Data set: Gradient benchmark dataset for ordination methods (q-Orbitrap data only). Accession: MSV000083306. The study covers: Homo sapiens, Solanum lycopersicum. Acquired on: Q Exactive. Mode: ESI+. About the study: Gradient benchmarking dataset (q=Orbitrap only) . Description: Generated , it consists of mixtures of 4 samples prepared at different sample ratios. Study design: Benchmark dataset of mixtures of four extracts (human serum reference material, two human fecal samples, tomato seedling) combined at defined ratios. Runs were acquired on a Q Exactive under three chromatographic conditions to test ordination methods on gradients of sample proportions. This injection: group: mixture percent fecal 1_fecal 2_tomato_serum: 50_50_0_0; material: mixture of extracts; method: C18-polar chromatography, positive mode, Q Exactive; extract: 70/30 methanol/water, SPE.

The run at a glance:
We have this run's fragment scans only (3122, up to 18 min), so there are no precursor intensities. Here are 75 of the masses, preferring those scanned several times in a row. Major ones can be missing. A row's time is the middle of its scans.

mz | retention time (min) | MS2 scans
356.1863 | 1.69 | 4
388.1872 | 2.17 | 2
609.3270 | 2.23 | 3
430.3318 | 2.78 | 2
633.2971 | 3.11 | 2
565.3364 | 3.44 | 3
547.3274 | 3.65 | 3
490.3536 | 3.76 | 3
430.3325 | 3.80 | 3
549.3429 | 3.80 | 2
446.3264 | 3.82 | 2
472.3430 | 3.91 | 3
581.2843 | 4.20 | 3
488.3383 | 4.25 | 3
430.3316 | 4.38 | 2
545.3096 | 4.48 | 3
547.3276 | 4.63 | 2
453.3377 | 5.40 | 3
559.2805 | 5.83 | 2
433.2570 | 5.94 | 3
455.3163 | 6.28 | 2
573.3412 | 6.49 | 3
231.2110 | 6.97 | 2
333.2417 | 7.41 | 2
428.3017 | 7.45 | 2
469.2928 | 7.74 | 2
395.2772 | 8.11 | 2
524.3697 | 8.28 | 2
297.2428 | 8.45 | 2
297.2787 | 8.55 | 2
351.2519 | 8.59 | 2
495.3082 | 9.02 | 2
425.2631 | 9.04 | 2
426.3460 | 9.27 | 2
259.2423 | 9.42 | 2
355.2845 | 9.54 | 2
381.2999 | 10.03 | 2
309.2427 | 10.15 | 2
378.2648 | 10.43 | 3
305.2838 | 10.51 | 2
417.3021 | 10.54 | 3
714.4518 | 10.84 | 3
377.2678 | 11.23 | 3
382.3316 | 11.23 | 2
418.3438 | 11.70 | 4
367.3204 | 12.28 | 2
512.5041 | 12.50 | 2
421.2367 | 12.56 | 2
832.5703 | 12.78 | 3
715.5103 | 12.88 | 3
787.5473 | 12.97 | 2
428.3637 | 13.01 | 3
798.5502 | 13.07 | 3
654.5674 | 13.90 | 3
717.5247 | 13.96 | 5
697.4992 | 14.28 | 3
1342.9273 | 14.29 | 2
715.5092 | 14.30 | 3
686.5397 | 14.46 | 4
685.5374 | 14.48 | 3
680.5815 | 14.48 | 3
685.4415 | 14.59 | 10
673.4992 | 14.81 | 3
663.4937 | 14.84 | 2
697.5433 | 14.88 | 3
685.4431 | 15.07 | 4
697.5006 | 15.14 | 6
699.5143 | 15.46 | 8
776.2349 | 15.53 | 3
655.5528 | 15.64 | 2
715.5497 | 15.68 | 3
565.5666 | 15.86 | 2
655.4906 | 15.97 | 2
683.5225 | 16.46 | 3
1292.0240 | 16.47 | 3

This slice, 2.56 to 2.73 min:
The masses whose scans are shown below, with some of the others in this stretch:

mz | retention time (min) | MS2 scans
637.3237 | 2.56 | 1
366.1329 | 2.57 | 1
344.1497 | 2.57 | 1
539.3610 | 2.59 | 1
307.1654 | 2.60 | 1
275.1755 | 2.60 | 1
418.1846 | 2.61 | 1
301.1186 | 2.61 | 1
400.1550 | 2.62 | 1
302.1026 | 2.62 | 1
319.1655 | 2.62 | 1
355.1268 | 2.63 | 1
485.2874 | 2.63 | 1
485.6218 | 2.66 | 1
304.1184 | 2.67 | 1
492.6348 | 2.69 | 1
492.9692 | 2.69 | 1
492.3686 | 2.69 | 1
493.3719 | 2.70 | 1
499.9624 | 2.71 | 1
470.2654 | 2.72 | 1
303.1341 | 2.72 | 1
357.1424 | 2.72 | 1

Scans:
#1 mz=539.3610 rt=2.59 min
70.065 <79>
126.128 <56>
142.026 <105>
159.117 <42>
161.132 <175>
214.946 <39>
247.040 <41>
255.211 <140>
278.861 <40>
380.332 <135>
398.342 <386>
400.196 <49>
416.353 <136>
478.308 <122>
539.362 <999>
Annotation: [M+H]+ of C29H51N2O5P; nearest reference C1CC2CC(OP(=O)(O)OCCN)CCC2(C)C2CCC3(C)C(CC4OC5(CCC(C)CN5)C(C)C43)C12, or a close isomer.
Peak assignments: 70.065 C4H8N+ | 126.128 C8H16N+ | 142.026 C2H9NO4P+ | 159.117 C12H15+ | 161.132 C12H17+ | 255.211 C19H27+ | 380.332 C27H42N+ | 398.342 C27H44NO+ | 416.353 C27H46NO2+ | 478.308 C27H45NO4P+ (loss of C2H7NO) | 539.362 precursor

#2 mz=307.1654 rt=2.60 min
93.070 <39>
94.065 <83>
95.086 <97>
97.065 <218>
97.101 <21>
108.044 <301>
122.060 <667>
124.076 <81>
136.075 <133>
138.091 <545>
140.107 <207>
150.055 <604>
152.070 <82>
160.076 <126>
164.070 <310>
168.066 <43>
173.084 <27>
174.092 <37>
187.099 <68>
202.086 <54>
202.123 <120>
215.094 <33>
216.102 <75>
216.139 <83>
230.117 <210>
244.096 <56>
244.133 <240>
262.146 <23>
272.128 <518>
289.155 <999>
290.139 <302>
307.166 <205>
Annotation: Composition C16H23N2O4+; not identified further. (p = 0.98).
Peak assignments: 94.065 C6H8N+ | 95.086 C7H11+ | 97.065 C6H9O+ | 108.044 C6H6NO+ | 122.060 C7H8NO+ | 124.076 C7H10NO+ | 136.075 C8H10NO+ | 138.091 C8H12NO+ | 140.107 C8H14NO+ | 150.055 C8H8NO2+ | 152.070 C8H10NO2+ | 160.076 C10H10NO+ | 164.070 C9H10NO2+ | 168.066 C8H10NO3+ | 202.086 C12H12NO2+ | 202.123 C13H16NO+ | 216.102 C13H14NO2+ (loss of C3H9NO2) | 216.139 C14H18NO+ (loss of C2H5NO3) | 230.117 C14H16NO2+ (loss of C2H7NO2) | 244.133 C15H18NO2+ (loss of CH5NO2) | 272.128 C16H18NO3+ (loss of H2O + NH3) | 289.155 C16H21N2O3+ (loss of H2O) | 290.139 C16H20NO4+ (loss of NH3) | 307.166 precursor

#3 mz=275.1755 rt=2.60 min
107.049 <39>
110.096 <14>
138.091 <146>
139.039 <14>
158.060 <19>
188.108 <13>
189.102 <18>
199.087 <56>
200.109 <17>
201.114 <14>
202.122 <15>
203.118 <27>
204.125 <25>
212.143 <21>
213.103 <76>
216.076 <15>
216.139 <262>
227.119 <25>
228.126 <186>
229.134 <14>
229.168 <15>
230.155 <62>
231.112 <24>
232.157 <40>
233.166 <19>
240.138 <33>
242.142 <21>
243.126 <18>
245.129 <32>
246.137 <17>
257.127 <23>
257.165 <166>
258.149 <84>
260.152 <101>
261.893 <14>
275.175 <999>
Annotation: Composition C16H23N2O2+; not identified further. (p = 0.99).
Peak assignments: 107.049 C7H7O+ | 110.096 C7H12N+ | 138.091 C8H12NO+ | 158.060 C10H8NO+ | 188.108 C12H14NO+ (loss of C4H9NO) | 189.102 C11H13N2O+ (loss of C5H10O) | 202.122 C13H16NO+ (loss of C3H7NO) | 203.118 C12H15N2O+ (loss of C4H8O) | 212.143 C15H18N+ (loss of CH5NO2) | 213.103 C13H13N2O+ | 216.139 C14H18NO+ (loss of C2H5NO) | 227.119 C14H15N2O+ | 228.126 C14H16N2O+• | 229.134 C14H17N2O+ (loss of C2H6O) | 230.155 C15H20NO+ (loss of CH3NO) | 231.112 C13H15N2O2+ (loss of C3H8) | 232.157 C14H20N2O+• | 240.138 C16H18NO+ (loss of H2O + NH3) | 245.129 C14H17N2O2+ (loss of C2H6) | 257.165 C16H21N2O+ (loss of H2O) | 258.149 C16H20NO2+ (loss of NH3) | 260.152 C15H20N2O2+• | 275.175 precursor

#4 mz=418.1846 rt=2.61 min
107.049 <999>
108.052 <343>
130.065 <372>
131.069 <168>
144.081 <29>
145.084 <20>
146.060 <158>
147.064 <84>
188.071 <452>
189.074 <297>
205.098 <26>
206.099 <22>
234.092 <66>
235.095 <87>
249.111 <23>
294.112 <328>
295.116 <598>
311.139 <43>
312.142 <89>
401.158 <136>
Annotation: Tentative composition C25H25N2O4+. The selected precursor is its M+1 isotope peak. (p = 0.59)

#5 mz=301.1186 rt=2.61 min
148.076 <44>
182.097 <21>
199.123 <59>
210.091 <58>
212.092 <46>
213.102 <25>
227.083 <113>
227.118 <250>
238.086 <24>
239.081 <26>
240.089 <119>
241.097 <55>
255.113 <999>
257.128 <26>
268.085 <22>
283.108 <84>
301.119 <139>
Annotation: C16H17N2O4+; most likely C16H16N2O4 as [M+H]+. No structure assigned. (p = 0.91).
Peak assignments: 148.076 C9H10NO+ | 199.123 C13H15N2+ | 210.091 C14H12NO+ (loss of C2H5NO3) | 212.092 C10H14NO4+ (loss of C6H3N) | 227.118 C14H15N2O+ (loss of C2H2O3) | 240.089 C14H12N2O2+• | 241.097 C14H13N2O2+ (loss of C2H4O2) | 255.113 C15H15N2O2+ (loss of CH2O2) | 283.108 C16H15N2O3+ (loss of H2O) | 301.119 precursor

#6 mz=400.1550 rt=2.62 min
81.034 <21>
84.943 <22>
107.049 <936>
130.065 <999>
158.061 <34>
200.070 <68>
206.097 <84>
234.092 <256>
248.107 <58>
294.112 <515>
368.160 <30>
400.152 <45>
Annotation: Tentative composition C25H22NO4+. Another ion of the same compound would help confirm this. (p = 0.51).
Peak assignments: 107.049 C7H7O+ | 130.065 C9H8N+ | 200.070 C12H10NO2+ | 206.097 C15H12N+ | 234.092 C16H12NO+ | 248.107 C17H14NO+ | 294.112 C18H16NO3+ | 400.152 precursor

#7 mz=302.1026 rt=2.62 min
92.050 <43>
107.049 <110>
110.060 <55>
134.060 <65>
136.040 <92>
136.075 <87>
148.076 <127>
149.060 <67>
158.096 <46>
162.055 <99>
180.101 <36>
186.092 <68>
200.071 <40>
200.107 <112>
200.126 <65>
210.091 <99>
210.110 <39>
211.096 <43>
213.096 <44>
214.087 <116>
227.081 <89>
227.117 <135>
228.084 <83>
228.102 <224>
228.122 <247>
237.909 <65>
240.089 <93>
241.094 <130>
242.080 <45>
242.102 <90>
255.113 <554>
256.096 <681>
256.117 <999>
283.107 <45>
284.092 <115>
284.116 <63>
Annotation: Tentative composition C16H16NO5+.

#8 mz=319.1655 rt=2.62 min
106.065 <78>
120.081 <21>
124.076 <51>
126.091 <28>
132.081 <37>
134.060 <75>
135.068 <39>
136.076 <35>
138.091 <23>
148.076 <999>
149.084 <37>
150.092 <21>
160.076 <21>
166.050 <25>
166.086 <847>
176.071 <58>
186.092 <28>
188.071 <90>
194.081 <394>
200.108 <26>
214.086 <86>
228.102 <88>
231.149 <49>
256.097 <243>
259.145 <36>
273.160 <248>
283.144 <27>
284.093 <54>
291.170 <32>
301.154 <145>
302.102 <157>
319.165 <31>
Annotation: C17H23N2O4+; most likely C17H22N2O4 as [M+H]+. No structure assigned. (p = 0.92).
Peak assignments: 106.065 C7H8N+ | 124.076 C7H10NO+ | 134.060 C8H8NO+ | 148.076 C9H10NO+ | 166.086 C9H12NO2+ | 176.071 C10H10NO2+ | 188.071 C11H10NO2+ | 194.081 C10H12NO3+ | 214.086 C13H12NO2+ | 228.102 C14H14NO2+ (loss of C3H9NO2) | 231.149 C14H19N2O+ (loss of C3H4O3) | 256.097 C15H14NO3+ | 273.160 C16H21N2O2+ (loss of CH2O2) | 301.154 C17H21N2O3+ (loss of H2O) | 319.165 precursor

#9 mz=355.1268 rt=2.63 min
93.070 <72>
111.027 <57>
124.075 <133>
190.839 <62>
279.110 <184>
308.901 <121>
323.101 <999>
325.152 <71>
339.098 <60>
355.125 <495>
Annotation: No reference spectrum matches. Candidate ion formulas, none certain: C17H20N2NaO5+, score 0.17. Mass differences fit CH4O to 323.101. By mass alone: 124.075 C7H10NO+, 93.070 C7H9+.

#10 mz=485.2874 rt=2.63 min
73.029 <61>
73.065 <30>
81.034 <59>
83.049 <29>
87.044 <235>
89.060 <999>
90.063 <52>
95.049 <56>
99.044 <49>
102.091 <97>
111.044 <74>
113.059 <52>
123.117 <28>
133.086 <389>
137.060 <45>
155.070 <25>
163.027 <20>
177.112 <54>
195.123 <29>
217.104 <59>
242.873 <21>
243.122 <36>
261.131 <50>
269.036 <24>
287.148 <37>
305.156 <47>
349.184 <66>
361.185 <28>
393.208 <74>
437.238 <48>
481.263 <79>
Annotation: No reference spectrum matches. No formula scored well. By mass alone: 133.086 C6H13O3+, 113.059 C6H9O2+, 111.044 C6H7O2+, 102.091 C5H12NO+, 95.049 C6H7O+, 89.060 C4H9O2+, 87.044 C4H7O2+, 81.034 C5H5O+, 73.029 C3H5O2+. Often a marker: 133.086 (polyethylene glycol unit), 89.060 (polyethylene glycol unit); isomers are possible.

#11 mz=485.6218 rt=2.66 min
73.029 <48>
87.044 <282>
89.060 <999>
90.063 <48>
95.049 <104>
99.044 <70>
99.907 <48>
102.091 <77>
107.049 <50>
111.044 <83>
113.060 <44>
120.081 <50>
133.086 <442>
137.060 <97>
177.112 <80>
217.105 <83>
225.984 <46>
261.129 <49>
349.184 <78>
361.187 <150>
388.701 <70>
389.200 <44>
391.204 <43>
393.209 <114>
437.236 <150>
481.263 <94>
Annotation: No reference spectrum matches. No formula scored well. By mass alone: 137.060 C8H9O2+, 133.086 C6H13O3+, 120.081 C8H10N+, 111.044 C6H7O2+, 107.049 C7H7O+, 102.091 C5H12NO+, 99.044 C5H7O2+, 95.049 C6H7O+, 89.060 C4H9O2+, 87.044 C4H7O2+. Often a marker: 133.086 (polyethylene glycol unit), 89.060 (polyethylene glycol unit); isomers are possible.

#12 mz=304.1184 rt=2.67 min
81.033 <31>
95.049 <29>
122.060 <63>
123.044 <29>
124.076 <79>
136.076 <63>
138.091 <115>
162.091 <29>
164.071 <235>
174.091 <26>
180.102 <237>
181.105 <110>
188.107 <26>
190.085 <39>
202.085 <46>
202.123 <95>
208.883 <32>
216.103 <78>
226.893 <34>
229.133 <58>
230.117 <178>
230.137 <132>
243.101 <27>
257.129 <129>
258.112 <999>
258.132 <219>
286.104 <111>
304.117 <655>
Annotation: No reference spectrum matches. No formula scored well. Mass differences fit CH2O2 to 258.112. By mass alone: 138.091 C8H12NO+, 136.076 C8H10NO+, 124.076 C7H10NO+, 122.060 C7H8NO+.

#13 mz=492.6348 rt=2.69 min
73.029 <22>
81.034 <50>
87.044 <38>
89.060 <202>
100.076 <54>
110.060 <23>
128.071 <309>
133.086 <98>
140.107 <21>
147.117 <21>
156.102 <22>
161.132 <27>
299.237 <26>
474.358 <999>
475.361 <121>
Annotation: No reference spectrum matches. No formula scored well. By mass alone: 133.086 C6H13O3+, 128.071 C6H10NO2+, 100.076 C5H10NO+, 89.060 C4H9O2+, 81.034 C5H5O+. Often a marker: 89.060 (polyethylene glycol unit); isomers are possible.

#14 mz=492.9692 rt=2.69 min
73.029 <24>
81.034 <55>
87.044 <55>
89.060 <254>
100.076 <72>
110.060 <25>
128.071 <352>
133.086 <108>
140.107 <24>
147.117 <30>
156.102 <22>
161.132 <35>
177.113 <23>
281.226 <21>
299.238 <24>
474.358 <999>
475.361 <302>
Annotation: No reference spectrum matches. No formula scored well. By mass alone: 133.086 C6H13O3+, 128.071 C6H10NO2+, 100.076 C5H10NO+, 89.060 C4H9O2+, 87.044 C4H7O2+, 81.034 C5H5O+. Often a marker: 89.060 (polyethylene glycol unit); isomers are possible.

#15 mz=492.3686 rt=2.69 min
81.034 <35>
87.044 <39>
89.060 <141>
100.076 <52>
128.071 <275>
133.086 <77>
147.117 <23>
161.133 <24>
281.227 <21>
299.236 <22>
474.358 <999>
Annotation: C29H50NO5+; most likely C29H49NO5 as [M+H]+. No structure assigned. (p = 0.86). Likely class: Steroids and steroid derivatives.
Peak assignments: 100.076 C5H10NO+ | 128.071 C6H10NO2+ | 474.358 C29H48NO4+ (loss of H2O)

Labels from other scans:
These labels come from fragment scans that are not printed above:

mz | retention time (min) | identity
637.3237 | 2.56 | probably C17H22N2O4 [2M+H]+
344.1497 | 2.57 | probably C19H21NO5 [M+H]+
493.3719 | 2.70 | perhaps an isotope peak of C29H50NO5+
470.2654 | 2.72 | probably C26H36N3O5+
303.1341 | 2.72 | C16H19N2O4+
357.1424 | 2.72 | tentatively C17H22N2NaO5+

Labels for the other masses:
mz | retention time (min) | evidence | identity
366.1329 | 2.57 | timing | probably [M+Na]+ of the molecule that gives 344.1497 (C19H21NO5)
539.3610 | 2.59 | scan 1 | tentatively CC1CCC2(NC1)OC1CC3C4CCC5CC(OP(=O)(O)OCCN)CCC5(C)C4CCC3(C)C1C2C or an isomer, C29H51N2O5P [M+H]+
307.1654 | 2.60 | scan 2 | C16H23N2O4+
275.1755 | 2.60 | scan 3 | C16H23N2O2+
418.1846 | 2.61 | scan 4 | perhaps an isotope peak of C25H25N2O4+
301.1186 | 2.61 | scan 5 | probably C16H16N2O4 [M+H]+
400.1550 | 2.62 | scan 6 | tentatively C25H22NO4+
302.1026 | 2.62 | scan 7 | tentatively C16H16NO5+
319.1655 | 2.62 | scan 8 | probably C17H22N2O4 [M+H]+
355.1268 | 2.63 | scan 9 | unassigned
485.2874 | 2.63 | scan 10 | unassigned
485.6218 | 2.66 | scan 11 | unassigned
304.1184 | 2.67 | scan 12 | unassigned
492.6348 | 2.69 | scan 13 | unassigned
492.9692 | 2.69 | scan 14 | unassigned
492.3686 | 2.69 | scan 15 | probably C29H49NO5 [M+H]+
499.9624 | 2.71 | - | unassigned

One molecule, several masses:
- At 2.57 min, 2 masses probably come from one molecule, C19H21NO5: 344.1497 [M+H]+ and 366.1329 [M+Na]+.